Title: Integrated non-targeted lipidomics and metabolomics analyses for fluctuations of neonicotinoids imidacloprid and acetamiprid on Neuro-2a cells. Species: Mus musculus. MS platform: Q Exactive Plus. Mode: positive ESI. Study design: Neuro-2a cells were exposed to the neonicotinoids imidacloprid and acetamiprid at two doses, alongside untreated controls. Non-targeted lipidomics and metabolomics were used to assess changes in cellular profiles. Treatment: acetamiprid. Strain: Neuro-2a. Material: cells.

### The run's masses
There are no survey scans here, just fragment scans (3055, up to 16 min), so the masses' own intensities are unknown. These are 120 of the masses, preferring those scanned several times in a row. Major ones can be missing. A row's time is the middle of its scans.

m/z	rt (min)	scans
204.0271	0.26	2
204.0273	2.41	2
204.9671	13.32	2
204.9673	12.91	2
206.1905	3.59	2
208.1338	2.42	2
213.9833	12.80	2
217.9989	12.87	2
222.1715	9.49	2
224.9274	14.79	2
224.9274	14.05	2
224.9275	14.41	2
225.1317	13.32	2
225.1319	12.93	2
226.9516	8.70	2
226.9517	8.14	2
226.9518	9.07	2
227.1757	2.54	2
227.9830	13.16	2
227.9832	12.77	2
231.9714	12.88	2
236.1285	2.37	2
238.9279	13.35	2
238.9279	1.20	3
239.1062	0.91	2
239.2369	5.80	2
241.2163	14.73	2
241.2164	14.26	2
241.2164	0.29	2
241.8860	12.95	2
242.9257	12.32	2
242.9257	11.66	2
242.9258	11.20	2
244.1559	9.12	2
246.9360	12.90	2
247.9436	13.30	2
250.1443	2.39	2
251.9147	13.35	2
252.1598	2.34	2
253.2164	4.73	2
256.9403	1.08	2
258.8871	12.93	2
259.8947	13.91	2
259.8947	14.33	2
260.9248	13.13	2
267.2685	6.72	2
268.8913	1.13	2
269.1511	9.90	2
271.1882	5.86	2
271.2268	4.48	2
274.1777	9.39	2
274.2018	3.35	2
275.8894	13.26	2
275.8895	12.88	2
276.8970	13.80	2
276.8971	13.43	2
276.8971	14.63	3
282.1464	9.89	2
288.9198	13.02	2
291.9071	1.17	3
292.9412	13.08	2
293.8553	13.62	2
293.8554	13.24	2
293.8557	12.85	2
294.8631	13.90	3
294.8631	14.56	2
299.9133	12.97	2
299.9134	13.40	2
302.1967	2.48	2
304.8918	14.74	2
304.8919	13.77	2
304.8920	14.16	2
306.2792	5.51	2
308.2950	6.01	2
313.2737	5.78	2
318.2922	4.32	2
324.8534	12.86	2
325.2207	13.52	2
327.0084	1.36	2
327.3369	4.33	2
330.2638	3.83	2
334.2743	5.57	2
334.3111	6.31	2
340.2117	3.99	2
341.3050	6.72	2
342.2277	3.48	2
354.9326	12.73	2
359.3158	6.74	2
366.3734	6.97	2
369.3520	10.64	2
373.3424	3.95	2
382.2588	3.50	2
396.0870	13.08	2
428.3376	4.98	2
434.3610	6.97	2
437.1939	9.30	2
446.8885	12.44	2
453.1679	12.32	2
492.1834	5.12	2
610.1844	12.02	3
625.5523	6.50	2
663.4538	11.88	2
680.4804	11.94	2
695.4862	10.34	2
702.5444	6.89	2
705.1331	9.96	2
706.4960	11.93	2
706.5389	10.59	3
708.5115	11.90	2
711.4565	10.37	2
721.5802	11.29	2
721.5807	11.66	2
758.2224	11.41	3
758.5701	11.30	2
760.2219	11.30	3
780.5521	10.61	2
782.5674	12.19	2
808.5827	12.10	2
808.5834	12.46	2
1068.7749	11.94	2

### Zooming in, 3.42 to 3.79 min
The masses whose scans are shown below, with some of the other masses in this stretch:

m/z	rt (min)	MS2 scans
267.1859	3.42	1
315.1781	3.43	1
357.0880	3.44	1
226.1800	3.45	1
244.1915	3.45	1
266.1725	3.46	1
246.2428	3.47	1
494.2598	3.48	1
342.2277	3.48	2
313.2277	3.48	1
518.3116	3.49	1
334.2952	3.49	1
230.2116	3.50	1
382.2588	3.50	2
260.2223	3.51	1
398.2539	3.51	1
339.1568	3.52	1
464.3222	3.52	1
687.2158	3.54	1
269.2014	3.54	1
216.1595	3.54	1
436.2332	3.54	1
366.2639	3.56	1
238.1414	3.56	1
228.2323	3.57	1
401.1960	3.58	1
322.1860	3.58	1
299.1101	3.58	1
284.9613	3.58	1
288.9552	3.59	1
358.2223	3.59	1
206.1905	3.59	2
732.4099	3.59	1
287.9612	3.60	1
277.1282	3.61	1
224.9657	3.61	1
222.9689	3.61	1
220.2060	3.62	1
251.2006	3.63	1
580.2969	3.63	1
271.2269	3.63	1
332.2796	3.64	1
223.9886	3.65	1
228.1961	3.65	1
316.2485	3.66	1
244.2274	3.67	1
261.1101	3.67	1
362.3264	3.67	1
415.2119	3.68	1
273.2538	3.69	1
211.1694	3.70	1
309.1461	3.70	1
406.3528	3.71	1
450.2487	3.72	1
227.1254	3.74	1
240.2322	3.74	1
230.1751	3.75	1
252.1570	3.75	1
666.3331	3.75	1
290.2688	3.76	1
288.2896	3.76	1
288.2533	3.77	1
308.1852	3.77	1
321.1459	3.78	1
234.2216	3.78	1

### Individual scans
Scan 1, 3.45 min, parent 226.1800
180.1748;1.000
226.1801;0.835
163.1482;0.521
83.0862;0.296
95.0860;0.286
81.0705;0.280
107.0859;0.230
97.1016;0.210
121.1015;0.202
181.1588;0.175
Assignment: Peaks explained: 180.1748 C12H22N+, 163.1482 C12H19+, 83.0862 C6H11+. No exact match. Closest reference: Brassylic acid, O=C(O)CCCCCCCCCCCC(=O)O ([M+H-H2O]+ 227.1642), shifted by -0.9840 (+HN -O). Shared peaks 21, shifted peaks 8. That gives C13H24NO2+. Treat the relationship as a lead only.

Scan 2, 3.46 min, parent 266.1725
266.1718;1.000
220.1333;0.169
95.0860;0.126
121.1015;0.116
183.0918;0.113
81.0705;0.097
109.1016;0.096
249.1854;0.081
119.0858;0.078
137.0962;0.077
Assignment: Low-mass fragments fit 109.1016 C8H13+, 95.0860 C7H11+, 81.0705 C6H9+. No confident formula. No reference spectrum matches.

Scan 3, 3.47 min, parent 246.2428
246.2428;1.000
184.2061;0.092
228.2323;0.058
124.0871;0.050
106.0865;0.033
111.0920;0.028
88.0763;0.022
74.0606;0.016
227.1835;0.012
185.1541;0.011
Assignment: Mass differences fit H2O to 228.2323. Fragment formulas: 228.2323 C14H30NO+, 184.2061 C12H26N+. C14H32NO2+; most likely C14H31NO2 as [M+H]+. No structure assigned. (p = 0.82).
Possible structures (probability):
- Myristic acid, CCCCCCCCCCCCCC(=O)O as [M+NH4]+, p=0.11
- 3-(undecylamino)propane-1,2-diol, CCCCCCCCCCCNCC(O)CO as [M+H]+, p=0.05
- none of these, p=0.84

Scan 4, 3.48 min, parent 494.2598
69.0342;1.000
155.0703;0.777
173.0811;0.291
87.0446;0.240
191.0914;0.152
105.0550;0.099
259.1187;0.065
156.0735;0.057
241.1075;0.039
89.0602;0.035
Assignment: Fragment formulas: 155.0703 C8H11O3+, 69.0342 C4H5O+. C22H40NO11+; most likely C22H36O11 as [M+NH4]+. No structure assigned. (p = 0.98).
Possible structures for C22H36O11 [M+NH4]+ (probability):
- CCOC(=O)CC(C)OC(=O)CC(C)OC(=O)CC(C)OC(=O)CC(C)OC(=O)CC(C)O (in silico), p=0.19
- none of these, p=0.81

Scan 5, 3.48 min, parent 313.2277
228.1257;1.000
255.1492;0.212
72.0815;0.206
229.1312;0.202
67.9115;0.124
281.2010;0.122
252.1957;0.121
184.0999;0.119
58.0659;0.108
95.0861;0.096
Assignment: Mass differences fit CH4O to 281.2010. Assigned product ions: 281.2010 C19H25N2+, 255.1492 C16H19N2O+, 72.0815 C4H10N+, 58.0659 C3H8N+. Ion formula probably C20H29N2O+. (p = 0.53)

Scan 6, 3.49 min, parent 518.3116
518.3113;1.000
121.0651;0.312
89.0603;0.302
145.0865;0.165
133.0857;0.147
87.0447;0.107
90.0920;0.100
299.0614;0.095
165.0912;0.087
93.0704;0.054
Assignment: Low-mass fragments fit 145.0865 C7H13O3+, 121.0651 C8H9O+, 90.0920 C4H12NO+, 89.0603 C4H9O2+, 87.0447 C4H7O2+. No confident formula. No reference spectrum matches.

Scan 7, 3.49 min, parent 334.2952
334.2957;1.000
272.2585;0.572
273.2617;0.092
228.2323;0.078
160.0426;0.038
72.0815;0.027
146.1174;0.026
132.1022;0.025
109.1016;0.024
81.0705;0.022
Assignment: Peaks explained: 272.2585 C16H34NO2+, 228.2323 C14H30NO+, 146.1174 C7H16NO2+, 132.1022 C6H14NO2+, 109.1016 C8H13+, 72.0815 C4H10N+. Composition C18H40NO4+; not identified further. (p = 0.98) Likely class: Organonitrogen compounds.

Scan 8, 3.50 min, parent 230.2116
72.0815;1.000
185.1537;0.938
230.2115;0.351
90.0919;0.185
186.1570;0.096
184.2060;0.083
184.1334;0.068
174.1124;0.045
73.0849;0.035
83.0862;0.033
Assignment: Fragments: 185.1537 C11H21O2+, 72.0815 C4H10N+. C13H28NO2+; most likely C13H27NO2 as [M+H]+. No structure assigned. (p = 0.85)

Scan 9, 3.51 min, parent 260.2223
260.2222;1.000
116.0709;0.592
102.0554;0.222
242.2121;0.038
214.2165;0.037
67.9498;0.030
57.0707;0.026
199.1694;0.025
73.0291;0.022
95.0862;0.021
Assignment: Fragments: 242.2121 C14H28NO2+, 214.2165 C13H28NO+, 116.0709 C5H10NO2+, 102.0554 C4H8NO2+. C14H30NO3+; most likely C14H29NO3 as [M+H]+. No structure assigned. (p = 0.87)

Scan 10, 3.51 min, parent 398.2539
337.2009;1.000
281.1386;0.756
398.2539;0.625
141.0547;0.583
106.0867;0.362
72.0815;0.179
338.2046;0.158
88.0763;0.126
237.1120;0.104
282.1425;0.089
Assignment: Ion formula probably C21H36NO6+. This scan alone may not settle the call. (p = 0.71)

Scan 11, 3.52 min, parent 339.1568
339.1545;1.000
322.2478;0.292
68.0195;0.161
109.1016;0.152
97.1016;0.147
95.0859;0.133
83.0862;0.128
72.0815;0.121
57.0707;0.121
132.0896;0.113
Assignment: Low-mass fragments fit 109.1016 C8H13+, 97.1016 C7H13+, 95.0859 C7H11+, 83.0862 C6H11+, 72.0815 C4H10N+. No confident formula. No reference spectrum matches.

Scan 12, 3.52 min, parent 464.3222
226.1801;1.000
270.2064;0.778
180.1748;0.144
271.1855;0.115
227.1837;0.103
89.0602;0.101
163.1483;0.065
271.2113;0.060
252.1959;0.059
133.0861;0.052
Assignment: Tentative formulas, best first: C23H46NO8+, score 0.75. The first would be C23H42O8 as [M+NH4]+. If C23H46NO8+: fragments: 270.2064 C15H28NO3+, 226.1801 C13H24NO2+. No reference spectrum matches.

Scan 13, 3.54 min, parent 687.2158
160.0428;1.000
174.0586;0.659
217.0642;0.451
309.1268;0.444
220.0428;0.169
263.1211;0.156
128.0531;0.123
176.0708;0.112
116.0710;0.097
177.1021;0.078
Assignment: Fragments: 263.1211 C14H19N2OS+, 176.0708 C10H10NO2+, 174.0586 C7H12NO2S+, 160.0428 C6H10NO2S+, 128.0531 C6H10NS+, 116.0710 C5H10NO2+. [M+H]+ of C32H38N4O9S2; a weak lead is CC1(C)SC(C(NC(=O)Cc2ccccc2)C(=O)N2C(C(NC(=O)Cc3ccccc3)C(=O)O)SC(C)(C)C2C(=O)O)NC1C(=O)O or something close to it. (p = 0.67)

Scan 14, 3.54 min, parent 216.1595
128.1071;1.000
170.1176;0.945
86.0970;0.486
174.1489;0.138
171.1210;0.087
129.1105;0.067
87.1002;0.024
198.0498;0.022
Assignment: Ethyl 3-(N-butylacetamido)propionate, CCCCN(CCC(=O)OCC)C(C)=O; C11H21NO3, [M+H]+. No standard was run. (p = 0.96). Likely class: Carboxylic acids and derivatives.
Possible structures for C11H21NO3 [M+H]+ (probability):
- Ethyl 3-(N-butylacetamido)propionate, CCCCN(CCC(=O)OCC)C(C)=O, p=0.96
- none of these, p=0.04

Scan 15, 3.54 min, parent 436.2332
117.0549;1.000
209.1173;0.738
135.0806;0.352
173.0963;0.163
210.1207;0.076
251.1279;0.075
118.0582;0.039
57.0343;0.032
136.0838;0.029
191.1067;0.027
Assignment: Assigned ions: 209.1173 C12H17O3+, 117.0549 C5H9O3+. C23H34NO7+; most likely C23H30O7 as [M+NH4]+. No structure assigned. (p = 1.00). Likely class: Benzene and substituted derivatives.
Possible structures for C23H30O7 [M+NH4]+ (probability):
- CC(=O)OCC(O)COc1ccc(C(C)(C)c2ccc(OCC(O)CO)cc2)cc1 (in silico), p=0.20
- CC(=O)OC(CO)COc1ccc(C(C)(C)c2ccc(OCC(O)CO)cc2)cc1 (in silico), p=0.04
- none of these, p=0.76

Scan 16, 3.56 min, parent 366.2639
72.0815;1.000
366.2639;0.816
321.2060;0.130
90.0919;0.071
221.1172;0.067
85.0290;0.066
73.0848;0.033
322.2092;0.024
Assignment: Assigned product ions: 321.2060 C19H29O4+, 90.0919 C4H12NO+, 72.0815 C4H10N+. Ion formula probably C21H36NO4+. (p = 0.60)

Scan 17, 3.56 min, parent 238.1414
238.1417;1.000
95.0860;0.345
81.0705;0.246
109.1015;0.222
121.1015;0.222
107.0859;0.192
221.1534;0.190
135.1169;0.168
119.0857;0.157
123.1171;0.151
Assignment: Elutes with scan 14, and the two masses fit one molecule, C11H21NO3, as [M+H]+ there and [M+Na]+ here. [M+Na]+ of C11H21NO3, probably Ethyl 3-(N-butylacetamido)propionate, CCCCN(CCC(=O)OCC)C(C)=O. Another ion of the same compound would help confirm this. (p = 0.89)

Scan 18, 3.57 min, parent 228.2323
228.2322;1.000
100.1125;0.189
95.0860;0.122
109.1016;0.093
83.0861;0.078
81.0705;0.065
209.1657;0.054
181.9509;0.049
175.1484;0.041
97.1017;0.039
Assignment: Peaks explained: 109.1016 C8H13+, 95.0860 C7H11+, 83.0861 C6H11+. Ion formula probably C14H30NO+. (p = 0.87)

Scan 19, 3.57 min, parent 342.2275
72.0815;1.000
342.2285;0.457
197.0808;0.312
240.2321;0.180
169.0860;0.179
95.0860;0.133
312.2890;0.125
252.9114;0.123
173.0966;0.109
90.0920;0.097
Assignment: Assigned ions: 240.2321 C15H30NO+, 197.0808 C10H13O4+, 169.0860 C9H13O3+, 72.0815 C4H10N+. Ion formula probably C18H32NO5+. (p = 0.78)

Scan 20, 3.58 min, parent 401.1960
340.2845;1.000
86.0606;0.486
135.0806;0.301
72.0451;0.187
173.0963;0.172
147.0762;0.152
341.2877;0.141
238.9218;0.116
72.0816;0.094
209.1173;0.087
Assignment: Ion formula probably C23H29O6+. This scan alone may not settle the call. Much of the strong signal is not assigned to this ion.

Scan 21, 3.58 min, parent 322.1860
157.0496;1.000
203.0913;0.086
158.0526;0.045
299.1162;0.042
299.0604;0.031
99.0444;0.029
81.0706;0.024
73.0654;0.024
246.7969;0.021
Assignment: Assigned product ions: 203.0913 C9H15O5+, 157.0496 C7H9O4+. Ion formula probably C14H28NO7+. (p = 0.50)

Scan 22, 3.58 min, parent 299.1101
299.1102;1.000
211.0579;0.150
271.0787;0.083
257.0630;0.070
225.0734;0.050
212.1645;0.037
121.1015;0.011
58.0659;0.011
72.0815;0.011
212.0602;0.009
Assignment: Mass differences fit C2H4 to 271.0787, C3H6 to 257.0630. [M+Na]+ of C12H20O7, probably Triethyl citrate, CCOC(=O)CC(O)(CC(=O)OCC)C(=O)OCC. (p = 0.88).
Possible structures for C12H20O7 [M+Na]+ (probability):
- Triethyl citrate, CCOC(=O)CC(O)(CC(=O)OCC)C(=O)OCC, p=0.88
- none of these, p=0.12

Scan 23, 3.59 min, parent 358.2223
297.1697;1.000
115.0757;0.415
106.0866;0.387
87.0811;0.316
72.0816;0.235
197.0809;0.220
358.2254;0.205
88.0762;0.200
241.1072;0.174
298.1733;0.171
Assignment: Ion formula probably C18H32NO6+. (p = 0.54)

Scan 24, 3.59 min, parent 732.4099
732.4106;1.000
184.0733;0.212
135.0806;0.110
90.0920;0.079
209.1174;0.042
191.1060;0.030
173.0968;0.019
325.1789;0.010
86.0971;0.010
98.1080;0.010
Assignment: Low-mass fragments fit 135.0806 C9H11O+, 90.0920 C4H12NO+. No confident formula. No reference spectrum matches.

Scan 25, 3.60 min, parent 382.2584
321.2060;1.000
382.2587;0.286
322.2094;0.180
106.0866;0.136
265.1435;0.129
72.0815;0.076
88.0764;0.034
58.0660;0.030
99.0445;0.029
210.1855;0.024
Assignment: Tentative formulas, best first: C21H36NO5+, score 0.71. If C21H36NO5+: assigned ions: 321.2060 C19H29O4+, 106.0866 C4H12NO2+. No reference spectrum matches.

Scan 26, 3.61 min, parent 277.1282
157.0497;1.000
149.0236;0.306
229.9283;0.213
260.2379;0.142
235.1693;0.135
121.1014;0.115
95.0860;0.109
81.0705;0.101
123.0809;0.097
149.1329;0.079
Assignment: Comes out with scan 22, and together they fit one molecule, C12H20O7, as [M+Na]+ there and [M+H]+ here. Fragments: 157.0497 C7H9O4+, 149.0236 C8H5O3+, 123.0809 C8H11O+, 121.1014 C9H13+, 95.0860 C7H11+, 81.0705 C6H9+. [M+H]+ of C12H20O7; best candidate, uncertain: Triethyl citrate, CCOC(=O)CC(O)(CC(=O)OCC)C(=O)OCC. (p = 0.58).
Possible structures for C12H20O7 [M+H]+ (probability):
- Triethyl citrate, CCOC(=O)CC(O)(CC(=O)OCC)C(=O)OCC, p=0.58
- diethyl 3-hydroxy-3-(2-methoxyacetyl)pentanedioate, CCOC(=O)CC(O)(CC(=O)OCC)C(=O)COC, p=0.04
- none of these, p=0.38

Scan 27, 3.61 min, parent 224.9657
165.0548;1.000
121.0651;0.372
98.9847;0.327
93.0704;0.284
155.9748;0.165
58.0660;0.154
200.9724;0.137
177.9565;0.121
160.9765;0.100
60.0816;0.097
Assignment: Ion formula probably C4H10Cl2O4P+. What was isolated is the M+2 isotope of that ion.

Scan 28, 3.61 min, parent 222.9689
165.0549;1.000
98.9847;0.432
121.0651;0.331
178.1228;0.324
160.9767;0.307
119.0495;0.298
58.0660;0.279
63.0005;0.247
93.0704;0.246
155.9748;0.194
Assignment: Composition C4H10Cl2O4P+; not identified further. This scan alone may not settle the call. Much of the strong signal is not assigned to this ion.

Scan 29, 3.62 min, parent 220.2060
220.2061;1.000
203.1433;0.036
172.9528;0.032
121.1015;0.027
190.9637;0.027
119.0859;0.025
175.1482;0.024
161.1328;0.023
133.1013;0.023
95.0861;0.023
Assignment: Mass differences fit C2H7N to 175.1482, C3H9N to 161.1328. Fragment formulas: 175.1482 C13H19+, 121.1015 C9H13+, 119.0859 C9H11+. Ion formula probably C15H26N+.

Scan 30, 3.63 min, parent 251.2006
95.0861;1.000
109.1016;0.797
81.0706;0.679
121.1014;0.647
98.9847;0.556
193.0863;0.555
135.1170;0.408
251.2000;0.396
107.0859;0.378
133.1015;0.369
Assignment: Assigned product ions: 109.1016 C8H13+, 95.0861 C7H11+, 81.0706 C6H9+. Composition C16H27O2+; not identified further. (p = 1.00) Likely class: Fatty Acyls.

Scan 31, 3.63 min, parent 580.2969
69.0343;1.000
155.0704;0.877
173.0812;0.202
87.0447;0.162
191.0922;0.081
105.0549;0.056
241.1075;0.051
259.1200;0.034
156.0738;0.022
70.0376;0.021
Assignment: Fragments: 173.0812 C8H13O4+, 155.0704 C8H11O3+, 87.0447 C4H7O2+, 69.0343 C4H5O+. C26H46NO13+; most likely C26H42O13 as [M+NH4]+. No structure assigned. (p = 0.91). Likely class: Carboxylic acids and derivatives.
Possible structures for C26H42O13 [M+NH4]+ (probability):
- CCOC(=O)CC(C)OC(=O)CC(C)OC(=O)CC(C)OC(=O)CC(C)OC(=O)CC(C)OC(=O)CC(C)O (in silico), p=0.21
- none of these, p=0.79

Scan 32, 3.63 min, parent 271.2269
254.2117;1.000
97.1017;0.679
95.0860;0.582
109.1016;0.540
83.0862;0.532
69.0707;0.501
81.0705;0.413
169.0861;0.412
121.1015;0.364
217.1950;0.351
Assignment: Mass differences fit 3 H2O to 217.1950. Assigned product ions: 109.1016 C8H13+, 97.1017 C7H13+, 95.0860 C7H11+, 83.0862 C6H11+, 81.0705 C6H9+, 69.0707 C5H9+. C16H31O3+; most likely C16H30O3 as [M+H]+. No structure assigned. (p = 0.83)

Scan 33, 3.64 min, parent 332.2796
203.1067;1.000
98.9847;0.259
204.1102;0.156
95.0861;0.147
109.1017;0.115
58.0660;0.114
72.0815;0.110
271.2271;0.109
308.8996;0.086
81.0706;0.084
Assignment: Ion formula probably C18H38NO4+. The call may need more than this one scan.

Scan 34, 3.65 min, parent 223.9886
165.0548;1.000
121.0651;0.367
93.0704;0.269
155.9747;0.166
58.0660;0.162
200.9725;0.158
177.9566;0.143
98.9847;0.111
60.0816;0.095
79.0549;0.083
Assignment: No confident formula. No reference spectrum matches.

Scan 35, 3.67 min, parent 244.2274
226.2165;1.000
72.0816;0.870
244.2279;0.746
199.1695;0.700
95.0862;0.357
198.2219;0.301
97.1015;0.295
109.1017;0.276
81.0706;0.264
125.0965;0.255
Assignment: Peaks explained: 226.2165 C14H28NO+, 72.0816 C4H10N+. Composition C14H30NO2+; not identified further. (p = 0.98)

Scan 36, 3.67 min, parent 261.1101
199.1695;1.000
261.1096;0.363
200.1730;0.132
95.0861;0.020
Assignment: Ion formula probably C13H18NaO4+. The call may need more than this one scan. Much of the strong signal is not assigned to this ion.

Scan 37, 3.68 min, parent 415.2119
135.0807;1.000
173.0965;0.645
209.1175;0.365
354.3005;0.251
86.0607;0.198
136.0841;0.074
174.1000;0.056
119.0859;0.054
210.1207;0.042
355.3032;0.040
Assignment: Assigned product ions: 209.1175 C12H17O3+, 173.0965 C12H13O+, 135.0807 C9H11O+. C24H31O6+; most likely C24H30O6 as [M+H]+. No structure assigned. (p = 0.83). Likely class: Benzene and substituted derivatives.
Possible structures for C24H30O6 [M+H]+ (probability):
- C#CCOCC(O)COc1ccc(C(C)(C)c2ccc(OCC(O)CO)cc2)cc1, p=0.44
- none of these, p=0.56

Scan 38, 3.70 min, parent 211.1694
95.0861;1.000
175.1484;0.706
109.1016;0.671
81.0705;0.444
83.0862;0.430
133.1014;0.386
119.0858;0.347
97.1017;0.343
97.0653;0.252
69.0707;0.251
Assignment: Assigned product ions: 175.1484 C13H19+, 95.0861 C7H11+. Composition C13H23O2+; not identified further. (p = 1.00)

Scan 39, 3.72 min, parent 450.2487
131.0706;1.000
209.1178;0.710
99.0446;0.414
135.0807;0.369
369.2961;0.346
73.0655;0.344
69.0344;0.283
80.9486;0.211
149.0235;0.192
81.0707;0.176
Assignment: Peaks explained: 209.1178 C12H17O3+, 131.0706 C6H11O3+. Ion formula probably C24H36NO7+. (p = 0.80)

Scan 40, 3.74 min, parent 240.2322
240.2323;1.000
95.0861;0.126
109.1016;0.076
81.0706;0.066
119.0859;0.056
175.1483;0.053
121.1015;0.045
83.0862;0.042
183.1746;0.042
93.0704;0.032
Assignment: Fragment formulas: 109.1016 C8H13+, 95.0861 C7H11+. Composition C15H30NO+; not identified further. (p = 0.99)

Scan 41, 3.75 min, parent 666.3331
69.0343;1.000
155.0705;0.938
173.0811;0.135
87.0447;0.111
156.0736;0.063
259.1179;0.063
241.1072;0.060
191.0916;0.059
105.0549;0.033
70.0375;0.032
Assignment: Assigned product ions: 259.1179 C12H19O6+, 241.1072 C12H17O5+, 173.0811 C8H13O4+, 155.0705 C8H11O3+, 87.0447 C4H7O2+, 69.0343 C4H5O+. C30H52NO15+; most likely C30H48O15 as [M+NH4]+. No structure assigned. (p = 0.95). Likely class: Carboxylic acids and derivatives.
Possible structures for C30H48O15 [M+NH4]+ (probability):
- CCOC(=O)CC(C)OC(=O)CC(C)OC(=O)CC(C)OC(=O)CC(C)OC(=O)CC(C)OC(=O)CC(C)OC(=O)CC(C)O (in silico), p=0.17
- none of these, p=0.83

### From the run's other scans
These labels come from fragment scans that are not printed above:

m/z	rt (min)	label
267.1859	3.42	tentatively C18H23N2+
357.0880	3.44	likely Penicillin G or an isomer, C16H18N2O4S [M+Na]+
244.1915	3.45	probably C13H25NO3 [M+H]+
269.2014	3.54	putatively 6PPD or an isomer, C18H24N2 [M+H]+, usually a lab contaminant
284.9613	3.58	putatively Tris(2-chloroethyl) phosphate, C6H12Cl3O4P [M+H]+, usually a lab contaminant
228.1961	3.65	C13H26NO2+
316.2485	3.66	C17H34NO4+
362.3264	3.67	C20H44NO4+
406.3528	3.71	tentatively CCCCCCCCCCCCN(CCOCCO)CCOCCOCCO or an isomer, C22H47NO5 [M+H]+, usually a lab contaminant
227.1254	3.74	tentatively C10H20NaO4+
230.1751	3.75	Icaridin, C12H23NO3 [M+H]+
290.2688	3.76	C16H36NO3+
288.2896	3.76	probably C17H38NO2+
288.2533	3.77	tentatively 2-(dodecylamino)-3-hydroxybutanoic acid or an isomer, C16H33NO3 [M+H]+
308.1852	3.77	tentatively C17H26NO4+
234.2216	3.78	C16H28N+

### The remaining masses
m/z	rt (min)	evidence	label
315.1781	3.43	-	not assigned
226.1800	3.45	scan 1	C13H24NO2+
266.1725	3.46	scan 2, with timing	probably [M+Na]+ of the molecule that gives 244.1915 (C13H25NO3)
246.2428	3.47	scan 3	probably C14H31NO2 [M+H]+
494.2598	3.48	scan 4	probably C22H36O11 [M+NH4]+
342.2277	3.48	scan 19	tentatively C18H32NO5+
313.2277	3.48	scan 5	tentatively C20H29N2O+
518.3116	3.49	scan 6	not assigned
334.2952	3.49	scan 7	C18H40NO4+
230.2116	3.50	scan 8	probably C13H27NO2 [M+H]+
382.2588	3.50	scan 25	not assigned
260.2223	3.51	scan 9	probably C14H29NO3 [M+H]+
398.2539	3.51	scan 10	tentatively C21H36NO6+
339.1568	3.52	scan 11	not assigned
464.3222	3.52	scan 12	not assigned
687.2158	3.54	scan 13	tentatively CC1(C)SC(C(NC(=O)Cc2ccccc2)C(=O)N2C(C(NC(=O)Cc3ccccc3)C(=O)O)SC(C)(C)C2C(=O)O)NC1C(=O)O or an isomer, C32H38N4O9S2 [M+H]+
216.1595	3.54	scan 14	Ethyl 3-(N-butylacetamido)propionate, C11H21NO3 [M+H]+
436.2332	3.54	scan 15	probably C23H30O7 [M+NH4]+
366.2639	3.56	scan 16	tentatively C21H36NO4+
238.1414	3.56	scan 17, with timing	probably [M+Na]+ of the molecule that gives 216.1595 (Ethyl 3-(N-butylacetamido)propionate)
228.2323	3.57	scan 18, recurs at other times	tentatively C14H30NO+ (perhaps background, or a peak's tail)
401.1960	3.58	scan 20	tentatively C23H29O6+ (the spectrum may be mixed)
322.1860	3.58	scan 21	tentatively C14H28NO7+
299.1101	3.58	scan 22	likely Triethyl citrate, C12H20O7 [M+Na]+, usually a lab contaminant
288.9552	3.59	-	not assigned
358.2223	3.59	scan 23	tentatively C18H32NO6+
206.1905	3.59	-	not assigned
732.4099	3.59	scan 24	not assigned
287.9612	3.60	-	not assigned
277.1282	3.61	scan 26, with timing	probably [M+H]+ of the molecule that gives 299.1101 (likely Triethyl citrate), usually a lab contaminant
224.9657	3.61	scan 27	perhaps an isotope peak of C4H10Cl2O4P+
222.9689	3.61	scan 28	probably C4H10Cl2O4P+ (the spectrum may be mixed)
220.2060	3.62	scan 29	tentatively C15H26N+
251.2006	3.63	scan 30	C16H27O2+
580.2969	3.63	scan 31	probably C26H42O13 [M+NH4]+
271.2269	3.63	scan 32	probably C16H30O3 [M+H]+
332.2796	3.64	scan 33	tentatively C18H38NO4+
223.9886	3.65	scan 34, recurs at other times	not assigned (perhaps background, or a peak's tail)
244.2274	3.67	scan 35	C14H30NO2+
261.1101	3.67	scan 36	tentatively C13H18NaO4+ (the spectrum may be mixed)
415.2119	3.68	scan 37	probably C24H30O6 [M+H]+
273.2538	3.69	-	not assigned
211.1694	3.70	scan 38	C13H23O2+
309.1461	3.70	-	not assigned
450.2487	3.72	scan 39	tentatively C24H36NO7+
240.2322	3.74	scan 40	C15H30NO+
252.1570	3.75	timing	probably [M+Na]+ of the molecule that gives 230.1751 (Icaridin)
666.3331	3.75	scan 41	probably C30H48O15 [M+NH4]+
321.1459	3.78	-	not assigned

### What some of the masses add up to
- At 3.45 min, 2 masses probably come from one molecule, C13H25NO3: 244.1915 [M+H]+ and 266.1725 [M+Na]+.
- At 3.54 min, 2 masses probably come from one molecule, Ethyl 3-(N-butylacetamido)propionate (C11H21NO3): 216.1595 [M+H]+ and 238.1414 [M+Na]+.
- At 3.58 min, 2 masses probably come from one molecule, likely Triethyl citrate (C12H20O7), usually a lab contaminant: 299.1101 [M+Na]+ and 277.1282 [M+H]+.
- At 3.75 min, 2 masses probably come from one molecule, Icaridin (C12H23NO3): 230.1751 [M+H]+ and 252.1570 [M+Na]+.